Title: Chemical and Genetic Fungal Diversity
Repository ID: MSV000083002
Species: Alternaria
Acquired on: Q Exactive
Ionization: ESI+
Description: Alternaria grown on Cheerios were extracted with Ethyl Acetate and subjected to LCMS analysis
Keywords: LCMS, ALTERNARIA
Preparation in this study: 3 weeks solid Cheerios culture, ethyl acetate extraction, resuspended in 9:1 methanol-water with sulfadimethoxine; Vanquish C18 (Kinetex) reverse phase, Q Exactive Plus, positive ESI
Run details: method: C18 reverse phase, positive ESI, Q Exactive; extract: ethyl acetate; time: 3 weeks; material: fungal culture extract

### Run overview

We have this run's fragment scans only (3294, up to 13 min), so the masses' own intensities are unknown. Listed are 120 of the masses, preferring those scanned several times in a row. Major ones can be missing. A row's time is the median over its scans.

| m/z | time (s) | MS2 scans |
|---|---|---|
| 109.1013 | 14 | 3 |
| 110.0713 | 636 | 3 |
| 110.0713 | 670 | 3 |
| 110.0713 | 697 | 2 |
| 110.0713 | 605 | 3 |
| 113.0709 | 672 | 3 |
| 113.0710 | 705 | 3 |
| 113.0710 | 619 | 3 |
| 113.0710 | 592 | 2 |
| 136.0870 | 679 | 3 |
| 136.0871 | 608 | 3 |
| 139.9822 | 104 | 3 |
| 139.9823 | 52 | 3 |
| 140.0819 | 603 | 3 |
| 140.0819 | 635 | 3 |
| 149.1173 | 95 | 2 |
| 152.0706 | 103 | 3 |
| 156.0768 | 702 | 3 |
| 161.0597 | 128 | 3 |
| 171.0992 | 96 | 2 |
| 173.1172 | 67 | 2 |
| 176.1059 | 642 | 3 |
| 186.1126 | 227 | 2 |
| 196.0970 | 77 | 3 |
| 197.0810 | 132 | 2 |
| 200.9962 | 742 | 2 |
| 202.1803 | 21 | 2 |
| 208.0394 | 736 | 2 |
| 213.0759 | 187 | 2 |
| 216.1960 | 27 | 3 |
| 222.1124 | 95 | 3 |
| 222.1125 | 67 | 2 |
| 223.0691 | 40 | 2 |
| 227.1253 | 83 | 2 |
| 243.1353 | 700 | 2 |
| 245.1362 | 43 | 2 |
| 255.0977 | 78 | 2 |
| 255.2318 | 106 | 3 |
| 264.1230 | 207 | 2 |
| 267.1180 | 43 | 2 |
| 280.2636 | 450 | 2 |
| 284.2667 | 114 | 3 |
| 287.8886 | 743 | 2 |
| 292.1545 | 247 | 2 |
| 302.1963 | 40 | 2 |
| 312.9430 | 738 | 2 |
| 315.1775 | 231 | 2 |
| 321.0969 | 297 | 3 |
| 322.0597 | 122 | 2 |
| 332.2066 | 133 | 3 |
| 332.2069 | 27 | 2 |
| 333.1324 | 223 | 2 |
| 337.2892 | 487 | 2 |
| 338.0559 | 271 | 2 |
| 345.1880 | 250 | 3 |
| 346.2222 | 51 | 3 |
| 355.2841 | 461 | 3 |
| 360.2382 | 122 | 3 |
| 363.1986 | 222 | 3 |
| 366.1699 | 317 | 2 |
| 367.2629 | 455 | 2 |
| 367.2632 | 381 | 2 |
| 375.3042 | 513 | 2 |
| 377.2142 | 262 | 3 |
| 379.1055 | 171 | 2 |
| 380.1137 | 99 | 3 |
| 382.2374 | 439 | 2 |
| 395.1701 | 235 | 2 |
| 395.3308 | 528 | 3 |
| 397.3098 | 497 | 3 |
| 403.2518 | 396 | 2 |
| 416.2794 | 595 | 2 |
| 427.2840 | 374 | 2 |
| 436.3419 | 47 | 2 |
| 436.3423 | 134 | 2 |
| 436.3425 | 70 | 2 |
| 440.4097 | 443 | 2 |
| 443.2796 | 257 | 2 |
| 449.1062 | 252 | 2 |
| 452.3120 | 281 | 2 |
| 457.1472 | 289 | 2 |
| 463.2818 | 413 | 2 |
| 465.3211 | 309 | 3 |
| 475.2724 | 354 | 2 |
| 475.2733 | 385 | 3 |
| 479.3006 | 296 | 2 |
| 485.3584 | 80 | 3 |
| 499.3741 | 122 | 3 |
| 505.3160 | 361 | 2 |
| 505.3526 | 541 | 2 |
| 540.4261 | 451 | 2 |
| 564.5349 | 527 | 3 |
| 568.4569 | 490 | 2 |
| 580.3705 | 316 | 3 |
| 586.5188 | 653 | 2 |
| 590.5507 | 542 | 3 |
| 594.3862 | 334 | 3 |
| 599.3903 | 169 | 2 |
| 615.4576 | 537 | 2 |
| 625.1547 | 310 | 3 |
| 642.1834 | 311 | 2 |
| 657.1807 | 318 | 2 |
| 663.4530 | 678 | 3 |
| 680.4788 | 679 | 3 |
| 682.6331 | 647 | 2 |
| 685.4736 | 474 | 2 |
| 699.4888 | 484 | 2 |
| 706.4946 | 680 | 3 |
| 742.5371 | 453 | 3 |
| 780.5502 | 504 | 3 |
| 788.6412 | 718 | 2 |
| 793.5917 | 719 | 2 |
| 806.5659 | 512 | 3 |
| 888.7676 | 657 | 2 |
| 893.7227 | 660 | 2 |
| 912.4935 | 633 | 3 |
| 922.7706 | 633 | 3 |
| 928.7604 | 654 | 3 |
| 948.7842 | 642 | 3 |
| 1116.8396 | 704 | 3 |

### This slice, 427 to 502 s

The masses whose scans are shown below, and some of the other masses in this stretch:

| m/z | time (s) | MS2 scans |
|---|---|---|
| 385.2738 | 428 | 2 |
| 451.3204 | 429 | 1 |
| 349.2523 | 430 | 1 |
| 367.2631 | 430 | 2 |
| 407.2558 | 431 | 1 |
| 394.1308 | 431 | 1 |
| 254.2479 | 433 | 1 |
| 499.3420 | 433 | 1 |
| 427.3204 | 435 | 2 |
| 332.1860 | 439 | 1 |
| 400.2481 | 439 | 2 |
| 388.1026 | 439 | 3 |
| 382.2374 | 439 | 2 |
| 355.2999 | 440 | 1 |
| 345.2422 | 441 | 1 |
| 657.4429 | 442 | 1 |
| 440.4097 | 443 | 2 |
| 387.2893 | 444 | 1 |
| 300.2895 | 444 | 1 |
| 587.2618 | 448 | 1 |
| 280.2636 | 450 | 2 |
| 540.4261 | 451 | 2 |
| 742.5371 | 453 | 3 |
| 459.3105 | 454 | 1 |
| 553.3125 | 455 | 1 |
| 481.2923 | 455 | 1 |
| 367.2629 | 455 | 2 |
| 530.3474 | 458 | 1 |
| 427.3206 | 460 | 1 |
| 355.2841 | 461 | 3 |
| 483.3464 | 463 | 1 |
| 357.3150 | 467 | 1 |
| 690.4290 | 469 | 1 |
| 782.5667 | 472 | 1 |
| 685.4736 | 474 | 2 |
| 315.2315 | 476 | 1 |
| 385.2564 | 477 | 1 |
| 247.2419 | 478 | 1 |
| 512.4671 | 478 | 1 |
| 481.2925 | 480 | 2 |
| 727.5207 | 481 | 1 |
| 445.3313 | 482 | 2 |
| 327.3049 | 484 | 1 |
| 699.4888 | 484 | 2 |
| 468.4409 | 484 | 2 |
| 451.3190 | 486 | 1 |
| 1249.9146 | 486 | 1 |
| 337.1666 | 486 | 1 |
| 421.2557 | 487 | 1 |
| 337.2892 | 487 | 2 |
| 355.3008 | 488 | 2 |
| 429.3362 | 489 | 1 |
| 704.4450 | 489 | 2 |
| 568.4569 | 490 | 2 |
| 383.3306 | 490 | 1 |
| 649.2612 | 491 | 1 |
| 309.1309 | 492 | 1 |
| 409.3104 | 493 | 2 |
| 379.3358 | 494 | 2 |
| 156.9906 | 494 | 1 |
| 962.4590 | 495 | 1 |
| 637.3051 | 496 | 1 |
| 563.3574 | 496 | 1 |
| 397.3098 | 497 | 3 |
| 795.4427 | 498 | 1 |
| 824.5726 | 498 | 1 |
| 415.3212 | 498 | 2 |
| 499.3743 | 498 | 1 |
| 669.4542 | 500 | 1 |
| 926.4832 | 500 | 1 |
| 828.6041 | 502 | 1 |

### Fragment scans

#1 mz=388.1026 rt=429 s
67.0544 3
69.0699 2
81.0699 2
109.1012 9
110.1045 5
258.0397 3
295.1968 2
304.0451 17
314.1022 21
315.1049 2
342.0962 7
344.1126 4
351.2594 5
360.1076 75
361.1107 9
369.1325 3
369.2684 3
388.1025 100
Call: Ion formula probably C19H18NO8+. Estimated probability 0.68.
Assigned peaks: m/z 304.0451 C14H10NO7+ loss of C5H8O | m/z 314.1022 C17H16NO5+ loss of C2H2O3 | m/z 342.0962 C18H16NO6+ loss of CH2O2 | m/z 344.1126 C18H18NO6+ loss of CO2 | m/z 360.1076 C18H18NO7+ loss of CO | m/z 388.1025 precursor

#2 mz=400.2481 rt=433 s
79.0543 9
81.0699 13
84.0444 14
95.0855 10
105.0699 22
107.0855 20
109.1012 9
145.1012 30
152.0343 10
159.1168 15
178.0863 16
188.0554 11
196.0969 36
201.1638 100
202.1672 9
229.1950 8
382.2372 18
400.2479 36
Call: Formula C24H33NO4, ion [M+H]+. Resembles Altersetin (CC=CC=CC1C=CC2CC(C)CCC2C1(C)C(O)=C1C(=O)C(C(C)O)N=C1O) but not peak for peak; possibly an isomer. Ambiguous: CC=CC=CC1C=CC2CC(C)CCC2C1(C)C(=O)c1c(O)[nH]c(C(C)O)c1O fits too.
Assigned peaks: m/z 79.0543 C6H7+ | m/z 81.0699 C6H9+ | m/z 84.0444 C4H6NO+ | m/z 95.0855 C7H11+ | m/z 105.0699 C8H9+ | m/z 107.0855 C8H11+ | m/z 109.1012 C8H13+ | m/z 145.1012 C11H13+ | m/z 152.0343 C7H6NO3+ | m/z 159.1168 C12H15+ | m/z 178.0863 C10H12NO2+ | m/z 196.0969 C10H14NO3+ | m/z 201.1638 C15H21+ | m/z 382.2372 C24H32NO3+ loss of H2O | m/z 400.2479 precursor

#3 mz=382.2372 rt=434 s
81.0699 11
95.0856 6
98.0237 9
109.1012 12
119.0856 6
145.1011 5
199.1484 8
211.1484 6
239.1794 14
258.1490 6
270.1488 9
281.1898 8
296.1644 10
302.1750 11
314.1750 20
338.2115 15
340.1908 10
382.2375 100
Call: The ion is C24H32NO3+. Estimated probability 1.00.
Assigned peaks: m/z 81.0699 C6H9+ | m/z 95.0856 C7H11+ | m/z 98.0237 C4H4NO2+ | m/z 109.1012 C8H13+ | m/z 119.0856 C9H11+ | m/z 145.1011 C11H13+ | m/z 199.1484 C15H19+ | m/z 211.1484 C16H19+ | m/z 239.1794 C18H23+ | m/z 258.1490 C16H20NO2+ | m/z 270.1488 C17H20NO2+ | m/z 281.1898 C20H25O+ | m/z 296.1644 C19H22NO2+ loss of C5H10O | m/z 302.1750 C18H24NO3+ loss of C6H8 | m/z 314.1750 C19H24NO3+ loss of C5H8 | m/z 338.2115 C22H28NO2+ loss of C2H4O | m/z 340.1908 C21H26NO3+ loss of C3H6 | m/z 382.2375 precursor

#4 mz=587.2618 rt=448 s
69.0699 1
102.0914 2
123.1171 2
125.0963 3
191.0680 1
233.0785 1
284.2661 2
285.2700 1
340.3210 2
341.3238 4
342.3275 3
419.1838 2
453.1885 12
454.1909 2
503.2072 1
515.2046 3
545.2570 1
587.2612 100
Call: Ion formula probably C33H40NaO8+. Estimated probability 0.59.
Assigned peaks: m/z 69.0699 C5H9+ | m/z 123.1171 C9H15+ | m/z 125.0963 C8H13O+ | m/z 191.0680 C9H12NaO3+ | m/z 233.0785 C11H14NaO4+ | m/z 419.1838 C24H28NaO5+ | m/z 453.1885 C24H30NaO7+ | m/z 503.2072 C30H31O7+ | m/z 515.2046 C29H32NaO7+ loss of C4H8O | m/z 587.2612 precursor

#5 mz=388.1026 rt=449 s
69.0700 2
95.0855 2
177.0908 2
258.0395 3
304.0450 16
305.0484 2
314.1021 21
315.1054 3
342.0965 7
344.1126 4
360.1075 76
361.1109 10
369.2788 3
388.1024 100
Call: Ion formula probably C19H18NO8+. Estimated probability 0.68.
Assigned peaks: m/z 304.0450 C14H10NO7+ loss of C5H8O | m/z 314.1021 C17H16NO5+ loss of C2H2O3 | m/z 342.0965 C18H16NO6+ loss of CH2O2 | m/z 344.1126 C18H18NO6+ loss of CO2 | m/z 360.1075 C18H18NO7+ loss of CO | m/z 388.1024 precursor

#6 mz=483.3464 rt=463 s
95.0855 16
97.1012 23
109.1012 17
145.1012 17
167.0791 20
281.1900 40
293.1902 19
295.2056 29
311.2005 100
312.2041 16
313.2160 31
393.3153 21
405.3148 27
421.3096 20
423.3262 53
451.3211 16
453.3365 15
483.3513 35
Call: The ion is C31H47O4+. Estimated probability 0.95.
Assigned peaks: m/z 95.0855 C7H11+ | m/z 97.1012 C7H13+ | m/z 109.1012 C8H13+ | m/z 145.1012 C11H13+ | m/z 281.1900 C20H25O+ | m/z 293.1902 C21H25O+ | m/z 295.2056 C21H27O+ | m/z 311.2005 C21H27O2+ | m/z 313.2160 C21H29O2+ | m/z 393.3153 C28H41O+ loss of C3H6O3 | m/z 405.3148 C29H41O+ loss of C2H6O3 | m/z 421.3096 C29H41O2+ loss of C2H6O2 | m/z 423.3262 C29H43O2+ loss of C2H4O2 | m/z 451.3211 C30H43O3+ loss of CH4O | m/z 453.3365 C30H45O3+ loss of CH2O | m/z 483.3513 precursor

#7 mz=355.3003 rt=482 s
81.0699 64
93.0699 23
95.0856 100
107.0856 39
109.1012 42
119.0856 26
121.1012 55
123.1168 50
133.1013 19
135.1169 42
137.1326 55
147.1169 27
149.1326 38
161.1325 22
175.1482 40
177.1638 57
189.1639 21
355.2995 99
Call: Level 3: related to the [M+H-H2O]+ ion of 24(S)-hydroxycholesterol, CC(C)C(O)CCC(C)C1CCC2C3CC=C4CC(O)CCC4(C)C3CCC12C, with -C2H6 (-30.0470 Da). Ion formula C25H39O+. The formula is firmer than the structure.
Assigned peaks: m/z 81.0699 C6H9+ | m/z 93.0699 C7H9+ | m/z 95.0856 C7H11+ | m/z 107.0856 C8H11+ | m/z 109.1012 C8H13+ | m/z 119.0856 C9H11+ | m/z 121.1012 C9H13+ | m/z 123.1168 C9H15+ | m/z 133.1013 C10H13+ | m/z 135.1169 C10H15+ | m/z 137.1326 C10H17+ | m/z 147.1169 C11H15+ | m/z 149.1326 C11H17+ | m/z 161.1325 C12H17+ | m/z 175.1482 C13H19+ | m/z 177.1638 C13H21+ | m/z 189.1639 C14H21+ | m/z 355.2995 precursor

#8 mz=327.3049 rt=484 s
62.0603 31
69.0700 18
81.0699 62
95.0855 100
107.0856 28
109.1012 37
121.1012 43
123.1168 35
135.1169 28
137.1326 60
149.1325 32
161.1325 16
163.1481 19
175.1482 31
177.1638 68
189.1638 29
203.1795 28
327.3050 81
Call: The ion is C24H39+. Estimated probability 0.92.
Assigned peaks: m/z 69.0700 C5H9+ | m/z 81.0699 C6H9+ | m/z 95.0855 C7H11+ | m/z 107.0856 C8H11+ | m/z 109.1012 C8H13+ | m/z 121.1012 C9H13+ | m/z 123.1168 C9H15+ | m/z 135.1169 C10H15+ | m/z 137.1326 C10H17+ | m/z 149.1325 C11H17+ | m/z 161.1325 C12H17+ | m/z 163.1481 C12H19+ | m/z 175.1482 C13H19+ | m/z 177.1638 C13H21+ | m/z 189.1638 C14H21+ | m/z 203.1795 C15H23+ | m/z 327.3050 precursor

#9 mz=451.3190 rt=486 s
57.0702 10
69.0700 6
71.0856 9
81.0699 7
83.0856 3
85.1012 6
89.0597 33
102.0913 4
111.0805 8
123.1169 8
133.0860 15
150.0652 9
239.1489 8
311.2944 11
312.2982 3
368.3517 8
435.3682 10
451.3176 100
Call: Likely formula C28H44O3 ([M+Na]+, ion C28H44NaO3+). Estimated probability 0.78.
Assigned peaks: m/z 57.0702 C4H9+ | m/z 69.0700 C5H9+ | m/z 71.0856 C5H11+ | m/z 81.0699 C6H9+ | m/z 83.0856 C6H11+ | m/z 85.1012 C6H13+ | m/z 111.0805 C7H11O+ | m/z 123.1169 C9H15+ | m/z 311.2944 C20H39O2+ | m/z 451.3176 precursor

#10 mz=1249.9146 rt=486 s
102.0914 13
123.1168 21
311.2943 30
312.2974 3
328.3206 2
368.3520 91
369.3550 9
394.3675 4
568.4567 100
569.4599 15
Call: Low-mass fragments fit 123.1168 C9H15+, 102.0914 C5H12NO+.

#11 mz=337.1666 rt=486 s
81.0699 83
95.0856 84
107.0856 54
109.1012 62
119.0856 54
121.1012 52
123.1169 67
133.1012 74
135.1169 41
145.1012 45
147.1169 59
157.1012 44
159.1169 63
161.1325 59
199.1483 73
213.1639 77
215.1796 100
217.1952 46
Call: Low-mass fragments fit 161.1325 C12H17+, 159.1169 C12H15+, 157.1012 C12H13+, 147.1169 C11H15+, 145.1012 C11H13+, 135.1169 C10H15+, 133.1012 C10H13+, 123.1169 C9H15+, 121.1012 C9H13+, 119.0856 C9H11+, 109.1012 C8H13+, 107.0856 C8H11+, 95.0856 C7H11+, 81.0699 C6H9+. Formula candidates: C18H26ClN2O2+ 0.20.

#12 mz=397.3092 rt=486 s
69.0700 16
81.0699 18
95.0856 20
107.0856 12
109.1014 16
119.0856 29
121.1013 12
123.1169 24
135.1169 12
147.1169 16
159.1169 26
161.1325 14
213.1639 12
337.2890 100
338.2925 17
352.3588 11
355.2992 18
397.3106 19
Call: Ion formula probably C27H41O2+. This scan alone may not settle the call. Estimated probability 0.88.
Structure candidates, most likely first: diosgenin, CC1CCC2(OC1)OC1CC3C4CC=C5CC(O)CCC5(C)C4CCC3(C)C1C2C as [M+H-H2O]+ 13% | CC1CCC2(OC1)OC1CC3C4CC=C5CC=CCC5(C)C4CCC3(C)C1C2C as [M+H]+ (in silico) 3% | other 84%
Assigned peaks: m/z 69.0700 C5H9+ | m/z 81.0699 C6H9+ | m/z 95.0856 C7H11+ | m/z 107.0856 C8H11+ | m/z 109.1014 C8H13+ | m/z 119.0856 C9H11+ | m/z 121.1013 C9H13+ | m/z 123.1169 C9H15+ | m/z 135.1169 C10H15+ | m/z 147.1169 C11H15+ | m/z 159.1169 C12H15+ | m/z 161.1325 C12H17+ | m/z 213.1639 C16H21+ | m/z 337.2890 C25H37+ loss of C2H4O2 | m/z 355.2992 C25H39O+ loss of C2H2O | m/z 397.3106 precursor

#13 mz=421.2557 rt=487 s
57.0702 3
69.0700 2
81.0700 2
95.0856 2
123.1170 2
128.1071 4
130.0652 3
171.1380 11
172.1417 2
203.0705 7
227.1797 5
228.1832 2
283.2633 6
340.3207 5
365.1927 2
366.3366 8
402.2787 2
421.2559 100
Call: Losses from the precursor: C4H8 to 365.1927. Low-mass fragments fit 171.1380 C10H19O2+, 130.0652 C9H8N+, 128.1071 C7H14NO+, 123.1170 C9H15+, 95.0856 C7H11+, 81.0700 C6H9+, 69.0700 C5H9+, 57.0702 C4H9+. Possible markers: 130.0652 (indole methylene).

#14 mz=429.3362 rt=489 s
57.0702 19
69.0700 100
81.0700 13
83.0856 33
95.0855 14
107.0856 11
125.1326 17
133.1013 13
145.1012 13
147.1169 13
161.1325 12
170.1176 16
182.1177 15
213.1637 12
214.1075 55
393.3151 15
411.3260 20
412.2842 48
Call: Elutes with scan 9, and together they fit one molecule, C28H44O3, as [M+Na]+ there and [M+H]+ here. The ion is then C28H45O3+.
Structure candidates for C28H44O3 [M+H]+, most likely first: Ergosterol peroxide, CC(C)C(C)C=CC(C)C1CCC2C1(C)CCC1C23C=CC2(CC(O)CCC12C)OO3 16% | 3beta,5alpha-dihydroxyergosta-7,22-dien-6-one, CC(C)C(C)C=CC(C)C1CCC2C3=CC(=O)C4(O)CC(O)CCC4(C)C3CCC21C 6% | other 78%
Assigned peaks: m/z 57.0702 C4H9+ | m/z 69.0700 C5H9+ | m/z 81.0700 C6H9+ | m/z 83.0856 C6H11+ | m/z 95.0855 C7H11+ | m/z 107.0856 C8H11+ | m/z 125.1326 C9H17+ | m/z 133.1013 C10H13+ | m/z 145.1012 C11H13+ | m/z 147.1169 C11H15+ | m/z 161.1325 C12H17+ | m/z 213.1637 C16H21+ | m/z 393.3151 C28H41O+ loss of 2 H2O | m/z 411.3260 C28H43O2+ loss of H2O

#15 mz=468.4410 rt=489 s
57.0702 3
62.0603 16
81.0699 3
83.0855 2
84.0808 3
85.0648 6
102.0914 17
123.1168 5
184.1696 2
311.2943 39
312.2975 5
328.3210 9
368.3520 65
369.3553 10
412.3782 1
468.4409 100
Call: Likely CCCCCCCCCCCCCCCCCC(=O)OCCN1C(C)(C)CC(O)CC1(C)C or a close isomer (C29H57NO3, [M+H]+). Estimated probability 0.71. Class: Fatty Acyls.
Assigned peaks: m/z 57.0702 C4H9+ | m/z 62.0603 C2H8NO+ | m/z 81.0699 C6H9+ | m/z 84.0808 C5H10N+ | m/z 85.0648 C5H9O+ | m/z 102.0914 C5H12NO+ | m/z 123.1168 C9H15+ | m/z 311.2943 C20H39O2+ | m/z 328.3210 C20H42NO2+ | m/z 368.3520 C23H46NO2+ | m/z 468.4409 precursor

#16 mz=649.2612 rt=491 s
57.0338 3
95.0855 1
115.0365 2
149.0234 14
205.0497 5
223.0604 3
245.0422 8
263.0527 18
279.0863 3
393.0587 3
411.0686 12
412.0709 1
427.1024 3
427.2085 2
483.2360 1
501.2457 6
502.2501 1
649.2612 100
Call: Likely formula C34H42O11 ([M+Na]+, ion C34H42NaO11+). Estimated probability 0.78.
Assigned peaks: m/z 57.0338 C3H5O+ | m/z 95.0855 C7H11+ | m/z 115.0365 C3H8NaO3+ | m/z 149.0234 C8H5O3+ | m/z 205.0497 C11H9O4+ | m/z 223.0604 C11H11O5+ | m/z 245.0422 C11H10NaO5+ | m/z 263.0527 C11H12NaO6+ | m/z 279.0863 C14H15O6+ | m/z 393.0587 C19H14NaO8+ | m/z 411.0686 C19H16NaO9+ | m/z 427.1024 C22H19O9+ | m/z 427.2085 C23H32NaO6+ | m/z 483.2360 C26H36NaO7+ | m/z 501.2457 C26H38NaO8+ | m/z 649.2612 precursor

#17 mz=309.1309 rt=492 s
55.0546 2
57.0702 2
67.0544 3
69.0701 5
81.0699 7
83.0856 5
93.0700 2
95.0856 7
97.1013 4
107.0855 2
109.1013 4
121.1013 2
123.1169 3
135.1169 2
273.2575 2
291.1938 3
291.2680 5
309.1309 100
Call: Ion formula probably C14H22NaO6+. Estimated probability 0.56.
Assigned peaks: m/z 55.0546 C4H7+ | m/z 57.0702 C4H9+ | m/z 67.0544 C5H7+ | m/z 69.0701 C5H9+ | m/z 81.0699 C6H9+ | m/z 83.0856 C6H11+ | m/z 93.0700 C7H9+ | m/z 95.0856 C7H11+ | m/z 97.1013 C7H13+ | m/z 107.0855 C8H11+ | m/z 109.1013 C8H13+ | m/z 121.1013 C9H13+ | m/z 123.1169 C9H15+ | m/z 135.1169 C10H15+ | m/z 309.1309 precursor

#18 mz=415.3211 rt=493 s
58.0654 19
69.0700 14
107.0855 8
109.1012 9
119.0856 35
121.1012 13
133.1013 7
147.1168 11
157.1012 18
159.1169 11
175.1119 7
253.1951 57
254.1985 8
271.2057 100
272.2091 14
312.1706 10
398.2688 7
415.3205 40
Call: Likely diosgenin, CC1CCC2(OC1)OC1CC3C4CC=C5CC(O)CCC5(C)C4CCC3(C)C1C2C or a close isomer (C27H42O3, [M+H]+). Estimated probability 0.76.
Structure candidates for C27H42O3 [M+H]+, most likely first: diosgenin, CC1CCC2(OC1)OC1CC3C4CC=C5CC(O)CCC5(C)C4CCC3(C)C1C2C 22% | CC1CCC2(OC1)OC1CC3C4CC(O)C5CC=CCC5(C)C4CCC3(C)C1C2C 7% | Pseudodiosgenin, CC1=C(CCC(C)CO)OC2CC3C4CC=C5CC(O)CCC5(C)C4CCC3(C)C12 4% | other 67%
Assigned peaks: m/z 69.0700 C5H9+ | m/z 107.0855 C8H11+ | m/z 109.1012 C8H13+ | m/z 119.0856 C9H11+ | m/z 121.1012 C9H13+ | m/z 133.1013 C10H13+ | m/z 147.1168 C11H15+ | m/z 157.1012 C12H13+ | m/z 159.1169 C12H15+ | m/z 175.1119 C12H15O+ | m/z 253.1951 C19H25+ | m/z 271.2057 C19H27O+ | m/z 415.3205 precursor

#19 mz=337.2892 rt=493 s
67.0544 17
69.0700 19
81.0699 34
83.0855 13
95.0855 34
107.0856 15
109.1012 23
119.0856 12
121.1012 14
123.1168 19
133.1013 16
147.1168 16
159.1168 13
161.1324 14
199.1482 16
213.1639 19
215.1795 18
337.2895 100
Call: Ion formula probably C25H37+. Estimated probability 0.77.
Assigned peaks: m/z 67.0544 C5H7+ | m/z 69.0700 C5H9+ | m/z 81.0699 C6H9+ | m/z 83.0855 C6H11+ | m/z 95.0855 C7H11+ | m/z 107.0856 C8H11+ | m/z 109.1012 C8H13+ | m/z 119.0856 C9H11+ | m/z 121.1012 C9H13+ | m/z 123.1168 C9H15+ | m/z 133.1013 C10H13+ | m/z 147.1168 C11H15+ | m/z 159.1168 C12H15+ | m/z 161.1324 C12H17+ | m/z 199.1482 C15H19+ | m/z 213.1639 C16H21+ | m/z 215.1795 C16H23+ | m/z 337.2895 precursor

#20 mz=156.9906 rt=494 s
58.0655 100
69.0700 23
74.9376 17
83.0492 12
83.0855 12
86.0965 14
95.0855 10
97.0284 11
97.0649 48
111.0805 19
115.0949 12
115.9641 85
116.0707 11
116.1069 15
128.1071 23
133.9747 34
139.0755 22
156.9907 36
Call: No annotation.

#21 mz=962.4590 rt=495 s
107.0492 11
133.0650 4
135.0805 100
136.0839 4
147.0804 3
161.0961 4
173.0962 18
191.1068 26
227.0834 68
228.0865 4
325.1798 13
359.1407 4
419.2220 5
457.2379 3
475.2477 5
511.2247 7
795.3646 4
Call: Low-mass fragments fit 135.0805 C9H11O+, 107.0492 C7H7O+.

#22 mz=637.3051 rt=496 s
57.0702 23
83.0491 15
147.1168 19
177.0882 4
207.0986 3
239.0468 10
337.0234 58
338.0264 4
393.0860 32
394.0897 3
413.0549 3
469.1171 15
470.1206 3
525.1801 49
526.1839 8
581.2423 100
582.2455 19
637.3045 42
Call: Ion formula probably C33H51O8P2+. Estimated probability 0.58.
Structure candidates for C33H50O8P2 [M+H]+, most likely first: CC(C)(C)c1ccc(OP2(=O)OCC3(CO2)COP(=O)(Oc2ccc(C(C)(C)C)cc2C(C)(C)C)OC3)c(C(C)(C)C)c1 47% | other 53%
Assigned peaks: m/z 57.0702 C4H9+ | m/z 83.0491 C5H7O+ | m/z 147.1168 C11H15+ | m/z 239.0468 C11H12O4P+ | m/z 337.0234 C11H15O8P2+ | m/z 393.0860 C15H23O8P2+ | m/z 469.1171 C21H27O8P2+ | m/z 525.1801 C25H35O8P2+ | m/z 581.2423 C29H43O8P2+ loss of C4H8 | m/z 637.3045 precursor

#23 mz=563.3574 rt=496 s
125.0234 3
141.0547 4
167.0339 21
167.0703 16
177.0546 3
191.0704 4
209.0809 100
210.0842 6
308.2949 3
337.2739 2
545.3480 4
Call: Ion formula probably C32H51O8+. Estimated probability 0.60.
Assigned peaks: m/z 167.0339 C8H7O4+ | m/z 167.0703 C9H11O3+ | m/z 191.0704 C11H11O3+ | m/z 209.0809 C11H13O4+ | m/z 545.3480 C32H49O7+ loss of H2O

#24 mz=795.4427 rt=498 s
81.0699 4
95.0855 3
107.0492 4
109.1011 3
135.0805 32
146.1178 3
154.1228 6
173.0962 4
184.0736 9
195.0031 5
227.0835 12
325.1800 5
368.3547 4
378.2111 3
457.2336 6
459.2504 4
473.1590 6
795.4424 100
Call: Low-mass fragments fit 154.1228 C9H16NO+, 146.1178 C7H16NO2+, 135.0805 C9H11O+, 109.1011 C8H13+, 107.0492 C7H7O+, 95.0855 C7H11+, 81.0699 C6H9+.

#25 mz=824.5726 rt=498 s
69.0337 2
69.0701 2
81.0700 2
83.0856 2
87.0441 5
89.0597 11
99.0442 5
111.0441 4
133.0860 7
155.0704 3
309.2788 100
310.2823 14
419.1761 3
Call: Ion formula probably C42H82NO14+. Estimated probability 0.60.
Assigned peaks: m/z 87.0441 C4H7O2+ | m/z 89.0597 C4H9O2+ | m/z 99.0442 C5H7O2+ | m/z 133.0860 C6H13O3+ | m/z 309.2788 C20H37O2+

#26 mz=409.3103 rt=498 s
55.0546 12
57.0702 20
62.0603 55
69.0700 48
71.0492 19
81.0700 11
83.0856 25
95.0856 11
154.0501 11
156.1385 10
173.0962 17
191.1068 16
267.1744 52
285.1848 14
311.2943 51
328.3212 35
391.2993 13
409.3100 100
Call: The ion is C28H41O2+. Estimated probability 0.97.
Assigned peaks: m/z 55.0546 C4H7+ | m/z 57.0702 C4H9+ | m/z 69.0700 C5H9+ | m/z 71.0492 C4H7O+ | m/z 81.0700 C6H9+ | m/z 83.0856 C6H11+ | m/z 95.0856 C7H11+ | m/z 173.0962 C12H13O+ | m/z 191.1068 C12H15O2+ | m/z 267.1744 C19H23O+ | m/z 285.1848 C19H25O2+ | m/z 391.2993 C28H39O+ loss of H2O | m/z 409.3100 precursor

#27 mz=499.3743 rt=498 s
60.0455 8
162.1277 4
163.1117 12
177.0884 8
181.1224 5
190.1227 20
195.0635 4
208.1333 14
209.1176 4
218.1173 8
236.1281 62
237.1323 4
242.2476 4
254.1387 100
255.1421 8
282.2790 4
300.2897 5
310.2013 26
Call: Ion formula probably C27H51N2O6+. Estimated probability 0.61.
Assigned peaks: m/z 162.1277 C11H16N+ | m/z 163.1117 C11H15O+ | m/z 181.1224 C11H17O2+ | m/z 190.1227 C12H16NO+ | m/z 208.1333 C12H18NO2+ | m/z 209.1176 C12H17O3+ | m/z 218.1173 C13H16NO2+ | m/z 236.1281 C13H18NO3+ | m/z 242.2476 C15H32NO+ | m/z 254.1387 C13H20NO4+ | m/z 282.2790 C18H36NO+ | m/z 300.2897 C18H38NO2+ | m/z 310.2013 C17H28NO4+

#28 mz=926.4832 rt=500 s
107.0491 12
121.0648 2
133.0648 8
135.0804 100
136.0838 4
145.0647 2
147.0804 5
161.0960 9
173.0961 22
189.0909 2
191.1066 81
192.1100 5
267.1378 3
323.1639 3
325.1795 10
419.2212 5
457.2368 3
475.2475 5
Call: Tentatively CC(C)(c1ccc(OCC(O)COc2ccc(C(C)(C)c3ccc(OCC4CO4)cc3)cc2)cc1)c1ccc(OCC(O)COc2ccc(C(C)(C)c3ccc(OCC4CO4)cc3)cc2)cc1 (C57H64O10, [M+NH4]+). Estimated probability 0.65. Class: Benzene and substituted derivatives.
Structure candidates for C57H64O10 [M+NH4]+, most likely first: CC(C)(c1ccc(OCC(O)COc2ccc(C(C)(C)c3ccc(OCC4CO4)cc3)cc2)cc1)c1ccc(OCC(O)COc2ccc(C(C)(C)c3ccc(OCC4CO4)cc3)cc2)cc1 65% | other 35%
Assigned peaks: m/z 107.0491 C7H7O+ | m/z 133.0648 C9H9O+ | m/z 135.0804 C9H11O+ | m/z 147.0804 C10H11O+ | m/z 161.0960 C11H13O+ | m/z 173.0961 C12H13O+ | m/z 191.1066 C12H15O2+ | m/z 325.1795 C21H25O3+ | m/z 419.2212 C27H31O4+ | m/z 475.2475 C30H35O5+

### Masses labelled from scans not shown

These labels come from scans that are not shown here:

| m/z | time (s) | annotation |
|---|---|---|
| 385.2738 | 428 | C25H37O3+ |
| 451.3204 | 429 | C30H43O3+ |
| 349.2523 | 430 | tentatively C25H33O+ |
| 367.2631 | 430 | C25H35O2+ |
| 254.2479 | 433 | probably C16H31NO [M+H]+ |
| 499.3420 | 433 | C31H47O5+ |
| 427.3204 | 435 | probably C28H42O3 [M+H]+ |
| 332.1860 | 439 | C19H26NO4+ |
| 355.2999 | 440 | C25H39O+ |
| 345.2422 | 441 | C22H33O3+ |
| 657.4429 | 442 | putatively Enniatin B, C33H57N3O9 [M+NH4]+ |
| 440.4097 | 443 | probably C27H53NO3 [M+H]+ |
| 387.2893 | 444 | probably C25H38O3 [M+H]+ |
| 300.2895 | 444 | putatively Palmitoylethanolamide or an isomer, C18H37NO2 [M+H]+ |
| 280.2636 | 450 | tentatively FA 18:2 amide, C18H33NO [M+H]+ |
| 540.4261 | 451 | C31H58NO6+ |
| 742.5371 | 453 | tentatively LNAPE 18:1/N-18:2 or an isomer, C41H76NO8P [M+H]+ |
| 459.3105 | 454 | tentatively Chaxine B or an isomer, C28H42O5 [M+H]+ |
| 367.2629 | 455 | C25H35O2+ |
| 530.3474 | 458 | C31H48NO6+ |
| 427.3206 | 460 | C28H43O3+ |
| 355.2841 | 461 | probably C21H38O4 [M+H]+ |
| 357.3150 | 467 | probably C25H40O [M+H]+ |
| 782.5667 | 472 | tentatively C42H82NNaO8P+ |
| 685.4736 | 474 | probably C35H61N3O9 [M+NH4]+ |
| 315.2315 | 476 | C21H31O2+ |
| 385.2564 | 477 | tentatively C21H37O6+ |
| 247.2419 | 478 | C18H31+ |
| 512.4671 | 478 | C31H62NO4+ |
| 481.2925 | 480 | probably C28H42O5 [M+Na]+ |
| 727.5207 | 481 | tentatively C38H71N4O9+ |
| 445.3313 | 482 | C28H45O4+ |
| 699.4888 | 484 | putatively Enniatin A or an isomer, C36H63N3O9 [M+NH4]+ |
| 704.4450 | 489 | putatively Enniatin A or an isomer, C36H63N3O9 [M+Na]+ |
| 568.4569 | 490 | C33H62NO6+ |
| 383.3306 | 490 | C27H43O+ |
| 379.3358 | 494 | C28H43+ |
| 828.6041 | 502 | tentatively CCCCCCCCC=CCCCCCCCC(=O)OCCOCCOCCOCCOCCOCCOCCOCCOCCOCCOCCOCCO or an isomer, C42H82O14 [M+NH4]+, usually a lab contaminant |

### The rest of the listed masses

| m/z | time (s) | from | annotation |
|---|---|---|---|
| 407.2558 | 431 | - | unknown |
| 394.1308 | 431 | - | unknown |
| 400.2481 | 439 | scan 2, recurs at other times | tentatively Altersetin or an isomer, C24H33NO4 [M+H]+ (perhaps background, or a peak's tail) |
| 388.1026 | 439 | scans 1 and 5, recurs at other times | tentatively C19H18NO8+ (perhaps background, or a peak's tail) |
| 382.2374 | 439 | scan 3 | C24H32NO3+ |
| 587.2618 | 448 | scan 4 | tentatively C33H40NaO8+ |
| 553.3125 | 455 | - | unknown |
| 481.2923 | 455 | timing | probably [M+Na]+ of the molecule that gives 459.3105 (tentatively Chaxine B or an isomer) |
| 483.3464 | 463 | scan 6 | C31H47O4+ |
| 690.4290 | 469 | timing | probably [M+Na]+ of the molecule that gives 685.4736 (C35H61N3O9) |
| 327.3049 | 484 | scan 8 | C24H39+ |
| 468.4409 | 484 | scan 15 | likely CCCCCCCCCCCCCCCCCC(=O)OCCN1C(C)(C)CC(O)CC1(C)C or an isomer, C29H57NO3 [M+H]+, usually a lab contaminant |
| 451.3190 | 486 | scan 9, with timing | probably [M+Na]+ of the molecule that gives 429.3362 (C28H44O3) |
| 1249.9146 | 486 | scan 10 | unknown |
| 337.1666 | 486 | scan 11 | unknown |
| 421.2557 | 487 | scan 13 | unknown |
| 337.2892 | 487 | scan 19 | tentatively C25H37+ |
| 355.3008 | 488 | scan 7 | C25H39O+ |
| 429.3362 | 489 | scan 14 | probably C28H44O3 [M+H]+ |
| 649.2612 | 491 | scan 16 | probably C34H42O11 [M+Na]+ |
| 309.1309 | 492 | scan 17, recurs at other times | tentatively C14H22NaO6+ (perhaps background, or a peak's tail) |
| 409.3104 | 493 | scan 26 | C28H41O2+ |
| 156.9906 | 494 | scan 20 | unknown |
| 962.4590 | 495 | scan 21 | unknown |
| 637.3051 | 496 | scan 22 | tentatively C33H51O8P2+ |
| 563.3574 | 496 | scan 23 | tentatively C32H51O8+ |
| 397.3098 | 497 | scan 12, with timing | probably [M+H-H2O]+ of the molecule that gives 415.3212 (likely diosgenin or an isomer) |
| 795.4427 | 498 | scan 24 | unknown |
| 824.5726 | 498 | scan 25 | tentatively C42H82NO14+ |
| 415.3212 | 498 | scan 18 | likely diosgenin or an isomer, C27H42O3 [M+H]+ |
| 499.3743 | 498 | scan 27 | tentatively C27H51N2O6+ |
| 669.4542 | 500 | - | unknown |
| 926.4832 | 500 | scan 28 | tentatively CC(C)(c1ccc(OCC(O)COc2ccc(C(C)(C)c3ccc(OCC4CO4)cc3)cc2)cc1)c1ccc(OCC(O)COc2ccc(C(C)(C)c3ccc(OCC4CO4)cc3)cc2)cc1, C57H64O10 [M+NH4]+, usually a lab contaminant |

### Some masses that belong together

- At 454 s, 2 masses probably come from one molecule, tentatively Chaxine B or an isomer (C28H42O5): 459.3105 [M+H]+ and 481.2923 [M+Na]+.
- At 474 s, 2 masses probably come from one molecule, C35H61N3O9: 685.4736 [M+NH4]+ and 690.4290 [M+Na]+.
- At 489 s, 2 masses probably come from one molecule, C28H44O3: 429.3362 [M+H]+ and 451.3190 [M+Na]+.
- At 498 s, 2 masses probably come from one molecule, likely diosgenin or an isomer (C27H42O3): 415.3212 [M+H]+ and 397.3098 [M+H-H2O]+.